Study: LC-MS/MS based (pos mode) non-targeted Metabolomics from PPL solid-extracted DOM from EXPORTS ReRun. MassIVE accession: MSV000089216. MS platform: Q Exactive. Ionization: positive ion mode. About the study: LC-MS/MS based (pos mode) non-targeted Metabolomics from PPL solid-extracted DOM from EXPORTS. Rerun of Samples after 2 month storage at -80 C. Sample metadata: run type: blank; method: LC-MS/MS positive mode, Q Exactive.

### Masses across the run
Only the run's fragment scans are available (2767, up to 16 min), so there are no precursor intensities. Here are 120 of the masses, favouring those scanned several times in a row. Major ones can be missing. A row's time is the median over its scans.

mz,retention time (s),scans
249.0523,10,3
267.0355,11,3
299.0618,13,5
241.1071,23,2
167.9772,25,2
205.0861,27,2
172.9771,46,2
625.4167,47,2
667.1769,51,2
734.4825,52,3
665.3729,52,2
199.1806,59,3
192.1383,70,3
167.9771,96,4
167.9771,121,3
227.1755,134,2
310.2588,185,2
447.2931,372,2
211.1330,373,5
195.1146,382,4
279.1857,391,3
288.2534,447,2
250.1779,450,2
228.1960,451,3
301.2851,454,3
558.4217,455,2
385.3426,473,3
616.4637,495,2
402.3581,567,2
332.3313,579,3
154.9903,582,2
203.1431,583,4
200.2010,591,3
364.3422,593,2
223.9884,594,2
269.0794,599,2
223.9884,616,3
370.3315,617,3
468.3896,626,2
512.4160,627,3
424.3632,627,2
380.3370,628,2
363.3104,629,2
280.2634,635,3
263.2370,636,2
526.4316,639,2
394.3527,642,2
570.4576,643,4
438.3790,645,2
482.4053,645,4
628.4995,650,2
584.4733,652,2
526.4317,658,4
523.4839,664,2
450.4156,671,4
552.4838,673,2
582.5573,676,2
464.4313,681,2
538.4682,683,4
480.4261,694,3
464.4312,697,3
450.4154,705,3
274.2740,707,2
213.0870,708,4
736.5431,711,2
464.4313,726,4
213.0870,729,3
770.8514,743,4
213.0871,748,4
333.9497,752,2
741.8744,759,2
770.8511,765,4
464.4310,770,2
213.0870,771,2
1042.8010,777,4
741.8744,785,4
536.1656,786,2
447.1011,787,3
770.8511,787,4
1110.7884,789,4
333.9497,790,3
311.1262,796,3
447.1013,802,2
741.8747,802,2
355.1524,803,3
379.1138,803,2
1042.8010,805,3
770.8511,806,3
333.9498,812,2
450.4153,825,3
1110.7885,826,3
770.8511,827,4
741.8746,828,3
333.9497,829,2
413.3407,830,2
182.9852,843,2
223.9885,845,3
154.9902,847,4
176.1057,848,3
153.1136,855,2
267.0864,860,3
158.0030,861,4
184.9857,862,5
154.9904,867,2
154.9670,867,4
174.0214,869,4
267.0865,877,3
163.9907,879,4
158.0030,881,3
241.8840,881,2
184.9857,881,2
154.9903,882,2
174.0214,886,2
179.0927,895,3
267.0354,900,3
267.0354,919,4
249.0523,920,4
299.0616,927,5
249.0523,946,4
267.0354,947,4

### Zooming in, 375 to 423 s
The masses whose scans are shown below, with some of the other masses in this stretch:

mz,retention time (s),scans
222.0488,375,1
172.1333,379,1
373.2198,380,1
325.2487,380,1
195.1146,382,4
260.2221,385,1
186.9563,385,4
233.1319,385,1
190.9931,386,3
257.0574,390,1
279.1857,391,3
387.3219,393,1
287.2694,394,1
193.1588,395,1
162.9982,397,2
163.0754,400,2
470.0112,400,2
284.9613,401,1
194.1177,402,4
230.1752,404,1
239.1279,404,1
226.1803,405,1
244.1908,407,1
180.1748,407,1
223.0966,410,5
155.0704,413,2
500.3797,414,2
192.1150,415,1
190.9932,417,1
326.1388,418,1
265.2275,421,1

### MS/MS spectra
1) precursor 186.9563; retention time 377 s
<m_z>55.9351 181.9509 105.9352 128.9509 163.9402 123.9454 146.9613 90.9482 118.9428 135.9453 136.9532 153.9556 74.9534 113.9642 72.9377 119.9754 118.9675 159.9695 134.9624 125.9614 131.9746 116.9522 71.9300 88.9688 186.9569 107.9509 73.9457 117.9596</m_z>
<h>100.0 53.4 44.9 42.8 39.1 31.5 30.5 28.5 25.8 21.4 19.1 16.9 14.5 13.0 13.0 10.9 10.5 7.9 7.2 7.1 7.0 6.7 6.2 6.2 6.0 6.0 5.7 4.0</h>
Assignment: Likely inorganic or metal-containing ion. (p = 0.80)

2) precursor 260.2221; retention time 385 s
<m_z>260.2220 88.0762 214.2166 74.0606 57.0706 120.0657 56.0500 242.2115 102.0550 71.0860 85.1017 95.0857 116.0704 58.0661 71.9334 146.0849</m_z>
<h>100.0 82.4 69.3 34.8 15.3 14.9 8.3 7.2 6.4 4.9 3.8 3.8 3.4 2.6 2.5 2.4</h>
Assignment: C14H30NO3+; most likely C14H29NO3 as [M+H]+. No structure assigned. (p = 0.99). Likely class: Carboxylic acids and derivatives.
Candidates for C14H29NO3 [M+H]+, with the chance of each:
- CCCCCCCCCCN(CCO)CC(=O)O (in silico) (7%)
- CCCCCCCCCCNC(C(=O)O)C(C)O (4%)
- something else (89%)
Peak assignments:
- m/z 260.2220 C14H30NO3+ precursor
- m/z 242.2115 C14H28NO2+ (H2O lost)
- m/z 214.2166 C13H28NO+ (CH2O2 lost)
- m/z 120.0657 C4H10NO3+
- m/z 116.0704 C5H10NO2+
- m/z 102.0550 C4H8NO2+
- m/z 95.0857 C7H11+
- m/z 88.0762 C4H10NO+
- m/z 85.1017 C6H13+
- m/z 74.0606 C3H8NO+
- m/z 71.0860 C5H11+
- m/z 57.0706 C4H9+
- m/z 56.0500 C3H6N+

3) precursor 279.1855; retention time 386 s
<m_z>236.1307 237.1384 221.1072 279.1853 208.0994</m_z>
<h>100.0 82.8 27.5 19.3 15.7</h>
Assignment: C19H23N2+; most likely C19H22N2 as [M+H]+. No structure assigned. (p = 0.91).
Candidates for C19H22N2 [M+H]+, with the chance of each:
- CCN(c1ccc(-c2cc3ccccc3[nH]2)cc1)C(C)C (in silico) (10%)
- something else (90%)
Peak assignments:
- m/z 279.1853 C19H23N2+ precursor
- m/z 237.1384 C16H17N2+ (C3H6 lost)
- m/z 236.1307 C16H16N2+•
- m/z 221.1072 C15H13N2+ (C4H10 lost)
- m/z 208.0994 C14H12N2+•

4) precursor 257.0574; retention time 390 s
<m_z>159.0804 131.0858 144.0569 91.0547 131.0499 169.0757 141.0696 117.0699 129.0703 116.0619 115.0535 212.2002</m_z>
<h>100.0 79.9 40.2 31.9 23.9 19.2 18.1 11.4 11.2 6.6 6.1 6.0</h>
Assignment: Ion formula probably C11H14O5P+. (p = 0.61).
Peak assignments:
- m/z 159.0804 C11H11O+ (H3PO4 lost)
- m/z 144.0569 C10H8O+•
- m/z 141.0696 C11H9+
- m/z 131.0858 C10H11+
- m/z 131.0499 C9H7O+
- m/z 129.0703 C10H9+
- m/z 117.0699 C9H9+
- m/z 91.0547 C7H7+

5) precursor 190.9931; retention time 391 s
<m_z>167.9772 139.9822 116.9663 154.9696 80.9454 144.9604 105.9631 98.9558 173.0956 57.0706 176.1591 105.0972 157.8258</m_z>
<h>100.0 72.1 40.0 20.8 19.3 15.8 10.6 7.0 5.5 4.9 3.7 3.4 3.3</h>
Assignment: Likely inorganic or metal-containing ion. (p = 0.80)

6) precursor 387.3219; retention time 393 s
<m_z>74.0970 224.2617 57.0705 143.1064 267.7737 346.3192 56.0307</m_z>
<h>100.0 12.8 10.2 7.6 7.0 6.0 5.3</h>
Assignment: Low-mass fragments fit 74.0970 C4H12N+. Candidate ion formulas, none certain: C21H43N2O4+, score 0.35. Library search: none.

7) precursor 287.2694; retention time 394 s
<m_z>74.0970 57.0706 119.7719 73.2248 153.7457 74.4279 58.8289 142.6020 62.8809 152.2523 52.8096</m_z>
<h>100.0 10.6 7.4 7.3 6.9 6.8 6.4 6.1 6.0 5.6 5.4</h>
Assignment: C16H35N2O2+; most likely C16H34N2O2 as [M+H]+. No structure assigned. (p = 0.88).
Peak assignments:
- m/z 74.0970 C4H12N+
- m/z 57.0706 C4H9+

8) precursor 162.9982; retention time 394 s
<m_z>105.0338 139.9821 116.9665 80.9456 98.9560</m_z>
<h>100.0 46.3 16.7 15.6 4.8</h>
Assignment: Likely inorganic or metal-containing ion. A better scan would help confirm this. (p = 0.78)

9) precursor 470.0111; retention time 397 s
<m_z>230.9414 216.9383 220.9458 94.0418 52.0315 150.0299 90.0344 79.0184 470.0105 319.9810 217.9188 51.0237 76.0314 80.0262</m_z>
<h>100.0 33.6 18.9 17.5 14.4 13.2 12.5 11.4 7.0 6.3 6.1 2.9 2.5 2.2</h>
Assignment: C19H13IN5O2, seen as [M]+. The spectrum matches Iodonitrotetrazolium, O=[N+]([O-])c1ccc(-[n+]2nc(-c3ccccc3)nn2-c2ccc(I)cc2)cc1 (MSI level 2). (Azoles)

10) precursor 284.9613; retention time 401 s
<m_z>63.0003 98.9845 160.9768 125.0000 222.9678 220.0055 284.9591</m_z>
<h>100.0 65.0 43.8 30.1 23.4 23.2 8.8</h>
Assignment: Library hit: Tris(2-chloroethyl) phosphate; C6H12Cl3O4P; [M+H]+; O=P(OCCCl)(OCCCl)OCCCl. (Organic acids and derivatives / Organic phosphoric acids and derivatives)

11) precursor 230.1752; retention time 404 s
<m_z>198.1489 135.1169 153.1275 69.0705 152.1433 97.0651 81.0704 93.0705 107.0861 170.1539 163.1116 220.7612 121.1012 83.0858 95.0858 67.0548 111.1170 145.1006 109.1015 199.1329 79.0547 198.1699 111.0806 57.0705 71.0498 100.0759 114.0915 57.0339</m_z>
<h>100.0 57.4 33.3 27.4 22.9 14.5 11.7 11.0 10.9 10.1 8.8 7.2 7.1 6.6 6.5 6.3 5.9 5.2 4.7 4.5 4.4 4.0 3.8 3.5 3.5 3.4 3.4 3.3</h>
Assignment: C12H24NO3+; most likely C12H23NO3 as [M+H]+. No structure assigned. (p = 0.98). Likely class: Fatty Acyls.
Peak assignments:
- m/z 199.1329 C11H19O3+ (CH5N lost)
- m/z 198.1489 C11H20NO2+ (CH4O lost)
- m/z 170.1539 C10H20NO+ (C2H4O2 lost)
- m/z 163.1116 C11H15O+
- m/z 153.1275 C10H17O+ (C2H7NO2 lost)
- m/z 152.1433 C10H18N+ (C2H6O3 lost)
- m/z 135.1169 C10H15+
- m/z 121.1012 C9H13+
- m/z 111.1170 C8H15+
- m/z 109.1015 C8H13+
- m/z 107.0861 C8H11+
- m/z 97.0651 C6H9O+
- m/z 95.0858 C7H11+
- m/z 93.0705 C7H9+
- m/z 83.0858 C6H11+
- m/z 81.0704 C6H9+
- m/z 79.0547 C6H7+
- m/z 69.0705 C5H9+
- m/z 67.0548 C5H7+

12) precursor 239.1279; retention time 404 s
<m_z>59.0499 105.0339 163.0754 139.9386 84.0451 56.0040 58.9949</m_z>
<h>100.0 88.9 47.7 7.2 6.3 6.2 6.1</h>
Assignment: C13H19O4+; most likely C13H18O4 as [M+H]+. No structure assigned. (p = 0.96).
Candidates for C13H18O4 [M+H]+, with the chance of each:
- 2-[2-(2-methoxyethoxy)ethoxy]-1-phenylethanone, COCCOCCOCC(=O)c1ccccc1 (14%)
- 1-(2-hydroxypropoxy)propan-2-yl benzoate, CC(O)COCC(C)OC(=O)c1ccccc1 (9%)
- something else (77%)
Peak assignments:
- m/z 163.0754 C10H11O2+ (C3H8O2 lost)
- m/z 105.0339 C7H5O+
- m/z 59.0499 C3H7O+

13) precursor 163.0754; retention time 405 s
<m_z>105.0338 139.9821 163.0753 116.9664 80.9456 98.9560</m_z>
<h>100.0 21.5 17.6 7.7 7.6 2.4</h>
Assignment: The ion is C10H11O2+. Possibly formed in the source. (p = 1.00).
Peak assignments:
- m/z 163.0753 C10H11O2+ precursor
- m/z 105.0338 C7H5O+ (C3H6O lost)

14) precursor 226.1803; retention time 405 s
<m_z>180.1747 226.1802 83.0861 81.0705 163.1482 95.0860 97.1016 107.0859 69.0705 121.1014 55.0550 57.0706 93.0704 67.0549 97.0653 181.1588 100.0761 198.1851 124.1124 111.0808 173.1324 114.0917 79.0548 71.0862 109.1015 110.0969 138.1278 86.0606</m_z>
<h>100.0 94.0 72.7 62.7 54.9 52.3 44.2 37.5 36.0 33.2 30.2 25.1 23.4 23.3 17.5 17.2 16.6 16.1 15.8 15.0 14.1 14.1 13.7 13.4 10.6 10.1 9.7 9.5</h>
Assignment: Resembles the [M+H-H2O]+ spectrum of FA 13:1;O2 (m/z 227.1642); the precursor differs by +HN -O. That gives C13H24NO2+. Reads as O replaced by NH (such as acid to amide). The scaffold is a hypothesis.
Peak assignments:
- m/z 226.1802 C13H24NO2+ precursor
- m/z 181.1588 C12H21O+ (CH3NO lost)
- m/z 180.1747 C12H22N+ (CH2O2 lost)
- m/z 163.1482 C12H19+ (CH5NO2 lost)
- m/z 138.1278 C9H16N+ (C4H8O2 lost)
- m/z 124.1124 C8H14N+
- m/z 121.1014 C9H13+
- m/z 114.0917 C6H12NO+
- m/z 111.0808 C7H11O+
- m/z 110.0969 C7H12N+
- m/z 109.1015 C8H13+
- m/z 107.0859 C8H11+
- m/z 100.0761 C5H10NO+
- m/z 97.1016 C7H13+
- m/z 97.0653 C6H9O+
- m/z 95.0860 C7H11+
- m/z 93.0704 C7H9+
- m/z 83.0861 C6H11+
- m/z 81.0705 C6H9+
- m/z 79.0548 C6H7+
- m/z 71.0862 C5H11+
- m/z 69.0705 C5H9+
- m/z 67.0549 C5H7+
- m/z 57.0706 C4H9+
- m/z 55.0550 C4H7+

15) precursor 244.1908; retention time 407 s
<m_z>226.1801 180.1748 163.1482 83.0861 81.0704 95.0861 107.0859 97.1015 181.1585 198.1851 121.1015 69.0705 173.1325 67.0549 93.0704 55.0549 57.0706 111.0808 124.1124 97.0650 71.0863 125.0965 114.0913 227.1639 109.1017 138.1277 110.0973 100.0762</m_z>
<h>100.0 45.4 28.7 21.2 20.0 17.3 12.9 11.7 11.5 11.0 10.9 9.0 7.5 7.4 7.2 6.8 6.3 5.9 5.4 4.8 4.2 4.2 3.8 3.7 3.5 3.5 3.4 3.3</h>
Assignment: C13H26NO3+; most likely C13H25NO3 as [M+H]+. No structure assigned. (p = 0.98). Likely class: Fatty Acyls.
Candidates for C13H25NO3 [M+H]+, with the chance of each:
- 13-amino-13-oxotridecanoic acid, NC(=O)CCCCCCCCCCCC(=O)O (in silico) (21%)
- something else (79%)
Peak assignments:
- m/z 226.1801 C13H24NO2+ (H2O lost)
- m/z 198.1851 C12H24NO+ (CH2O2 lost)
- m/z 181.1585 C12H21O+ (CH5NO2 lost)
- m/z 180.1748 C12H22N+ (CH2O2 + H2O lost)
- m/z 173.1325 C13H17+
- m/z 163.1482 C12H19+
- m/z 125.0965 C8H13O+
- m/z 124.1124 C8H14N+
- m/z 121.1015 C9H13+
- m/z 111.0808 C7H11O+
- m/z 107.0859 C8H11+
- m/z 97.1015 C7H13+
- m/z 97.0650 C6H9O+
- m/z 95.0861 C7H11+
- m/z 93.0704 C7H9+
- m/z 83.0861 C6H11+
- m/z 81.0704 C6H9+
- m/z 71.0863 C5H11+
- m/z 69.0705 C5H9+
- m/z 67.0549 C5H7+
- m/z 57.0706 C4H9+
- m/z 55.0549 C4H7+

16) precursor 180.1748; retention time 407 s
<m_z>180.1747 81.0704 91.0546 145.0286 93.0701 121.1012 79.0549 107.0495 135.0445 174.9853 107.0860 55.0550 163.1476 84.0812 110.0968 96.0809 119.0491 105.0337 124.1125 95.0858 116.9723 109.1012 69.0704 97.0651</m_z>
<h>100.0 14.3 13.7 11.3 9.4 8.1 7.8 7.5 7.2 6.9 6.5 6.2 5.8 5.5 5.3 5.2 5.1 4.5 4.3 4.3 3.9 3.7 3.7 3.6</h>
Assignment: C12H22N+; most likely C12H21N as [M+H]+. No structure assigned. A better scan would help confirm this. (p = 0.70).
Peak assignments:
- m/z 180.1747 C12H22N+ precursor
- m/z 124.1125 C8H14N+ (C4H8 lost)
- m/z 121.1012 C9H13+ (C3H9N lost)
- m/z 110.0968 C7H12N+ (C5H10 lost)
- m/z 109.1012 C8H13+ (C4H9N lost)
- m/z 107.0860 C8H11+ (C4H11N lost)
- m/z 96.0809 C6H10N+ (C6H12 lost)
- m/z 95.0858 C7H11+ (C5H11N lost)
- m/z 93.0701 C7H9+ (C5H13N lost)
- m/z 91.0546 C7H7+
- m/z 84.0812 C5H10N+ (C7H12 lost)
- m/z 81.0704 C6H9+ (C6H13N lost)
- m/z 79.0549 C6H7+
- m/z 69.0704 C5H9+
- m/z 55.0550 C4H7+

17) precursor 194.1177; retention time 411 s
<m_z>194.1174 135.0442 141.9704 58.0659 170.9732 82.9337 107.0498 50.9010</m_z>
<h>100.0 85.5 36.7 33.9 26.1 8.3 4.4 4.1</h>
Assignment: [M]+ of C11H16NO2; a weak lead is (4-carboxyphenyl)methyl-trimethylazanium, C[N+](C)(C)Cc1ccc(C(=O)O)cc1 or something close to it. (p = 0.51).
Candidates for C11H16NO2 [M]+, with the chance of each:
- (4-carboxyphenyl)methyl-trimethylazanium, C[N+](C)(C)Cc1ccc(C(=O)O)cc1 (33%)
- (3-carboxyphenyl)methyl-trimethylazanium, C[N+](C)(C)Cc1cccc(C(=O)O)c1 (6%)
- something else (61%)
Peak assignments:
- m/z 194.1174 C11H16NO2+ precursor
- m/z 135.0442 C8H7O2+ (C3H9N lost)
- m/z 107.0498 C7H7O+ (C4H9NO lost)
- m/z 58.0659 C3H8N+

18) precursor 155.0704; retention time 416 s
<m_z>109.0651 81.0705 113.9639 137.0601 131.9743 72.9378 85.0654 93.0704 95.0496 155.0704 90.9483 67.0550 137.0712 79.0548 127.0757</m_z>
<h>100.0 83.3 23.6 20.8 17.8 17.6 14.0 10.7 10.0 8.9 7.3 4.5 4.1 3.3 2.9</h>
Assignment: C8H11O3+; most likely C8H10O3 as [M+H]+. No structure assigned. (p = 0.75).
Peak assignments:
- m/z 155.0704 C8H11O3+ precursor
- m/z 137.0601 C8H9O2+ (H2O lost)
- m/z 109.0651 C7H9O+ (CH2O2 lost)
- m/z 95.0496 C6H7O+ (C2H4O2 lost)
- m/z 93.0704 C7H9+ (CH2O3 lost)
- m/z 85.0654 C5H9O+ (C3H2O2 lost)
- m/z 81.0705 C6H9+ (C2H2O3 lost)
- m/z 67.0550 C5H7+ (C3H4O3 lost)

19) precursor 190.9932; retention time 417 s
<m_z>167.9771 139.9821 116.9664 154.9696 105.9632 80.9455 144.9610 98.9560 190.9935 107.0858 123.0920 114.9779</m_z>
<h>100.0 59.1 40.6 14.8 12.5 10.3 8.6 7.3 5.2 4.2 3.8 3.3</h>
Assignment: Likely inorganic or metal-containing ion. (p = 0.80)

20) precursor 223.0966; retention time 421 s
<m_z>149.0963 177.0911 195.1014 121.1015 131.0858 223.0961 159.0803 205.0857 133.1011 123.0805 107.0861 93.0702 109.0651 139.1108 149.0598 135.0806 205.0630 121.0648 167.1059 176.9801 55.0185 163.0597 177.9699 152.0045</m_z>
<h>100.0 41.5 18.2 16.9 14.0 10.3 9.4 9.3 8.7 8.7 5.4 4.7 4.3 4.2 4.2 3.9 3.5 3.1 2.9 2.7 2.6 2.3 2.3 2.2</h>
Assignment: C12H15O4+; most likely C12H14O4 as [M+H]+. No structure assigned. (p = 0.85).
Peak assignments:
- m/z 223.0961 C12H15O4+ precursor
- m/z 205.0857 C12H13O3+ (H2O lost)
- m/z 195.1014 C11H15O3+ (CO lost)
- m/z 177.0911 C11H13O2+ (CH2O2 lost)
- m/z 159.0803 C11H11O+ (CH2O2 + H2O lost)
- m/z 149.0963 C10H13O+ (C2H2O3 lost)
- m/z 149.0598 C9H9O2+ (C3H6O2 lost)
- m/z 133.1011 C10H13+ (C2H2O4 lost)
- m/z 131.0858 C10H11+ (C2H4O4 lost)
- m/z 123.0805 C8H11O+
- m/z 121.1015 C9H13+
- m/z 109.0651 C7H9O+
- m/z 107.0861 C8H11+
- m/z 93.0702 C7H9+

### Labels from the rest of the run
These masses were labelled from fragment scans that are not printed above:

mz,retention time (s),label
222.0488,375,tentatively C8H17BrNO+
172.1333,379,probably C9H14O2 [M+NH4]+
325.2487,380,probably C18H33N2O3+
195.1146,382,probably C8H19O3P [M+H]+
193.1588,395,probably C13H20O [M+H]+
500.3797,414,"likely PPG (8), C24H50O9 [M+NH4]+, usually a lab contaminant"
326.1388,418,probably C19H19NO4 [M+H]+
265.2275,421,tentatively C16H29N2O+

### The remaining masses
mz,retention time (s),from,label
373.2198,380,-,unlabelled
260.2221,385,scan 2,probably C14H29NO3 [M+H]+
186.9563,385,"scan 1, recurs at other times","probably an inorganic or metal-containing ion (perhaps background, or a peak's tail)"
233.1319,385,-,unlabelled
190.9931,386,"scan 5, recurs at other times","probably an inorganic or metal-containing ion (perhaps background, or a peak's tail)"
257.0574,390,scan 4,tentatively C11H14O5P+
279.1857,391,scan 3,probably C19H22N2 [M+H]+
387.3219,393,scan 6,unlabelled
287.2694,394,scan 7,probably C16H34N2O2 [M+H]+
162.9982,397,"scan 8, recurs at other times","probably an inorganic or metal-containing ion (perhaps background, or a peak's tail)"
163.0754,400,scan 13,C10H11O2+
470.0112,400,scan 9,"putatively Iodonitrotetrazolium, C19H13IN5O2 [M]+"
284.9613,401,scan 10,"putatively Tris(2-chloroethyl) phosphate, C6H12Cl3O4P [M+H]+, usually a lab contaminant"
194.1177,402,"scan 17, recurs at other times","tentatively (4-carboxyphenyl)methyl-trimethylazanium or an isomer, C11H16NO2 [M]+, usually a lab contaminant (perhaps background, or a peak's tail)"
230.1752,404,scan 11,probably C12H23NO3 [M+H]+
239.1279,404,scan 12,probably C13H18O4 [M+H]+
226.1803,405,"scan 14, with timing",probably [M+H-H2O]+ of the molecule that gives 244.1908 (C13H25NO3)
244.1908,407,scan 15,probably C13H25NO3 [M+H]+
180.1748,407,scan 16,probably C12H21N [M+H]+
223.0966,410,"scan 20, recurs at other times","probably C12H14O4 [M+H]+ (perhaps background, or a peak's tail)"
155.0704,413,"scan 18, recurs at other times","probably C8H10O3 [M+H]+ (perhaps background, or a peak's tail)"
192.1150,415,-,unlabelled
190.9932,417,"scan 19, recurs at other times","probably an inorganic or metal-containing ion (perhaps background, or a peak's tail)"

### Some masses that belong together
- At 407 s, 2 masses probably come from one molecule, C13H25NO3: 244.1908 [M+H]+ and 226.1803 [M+H-H2O]+.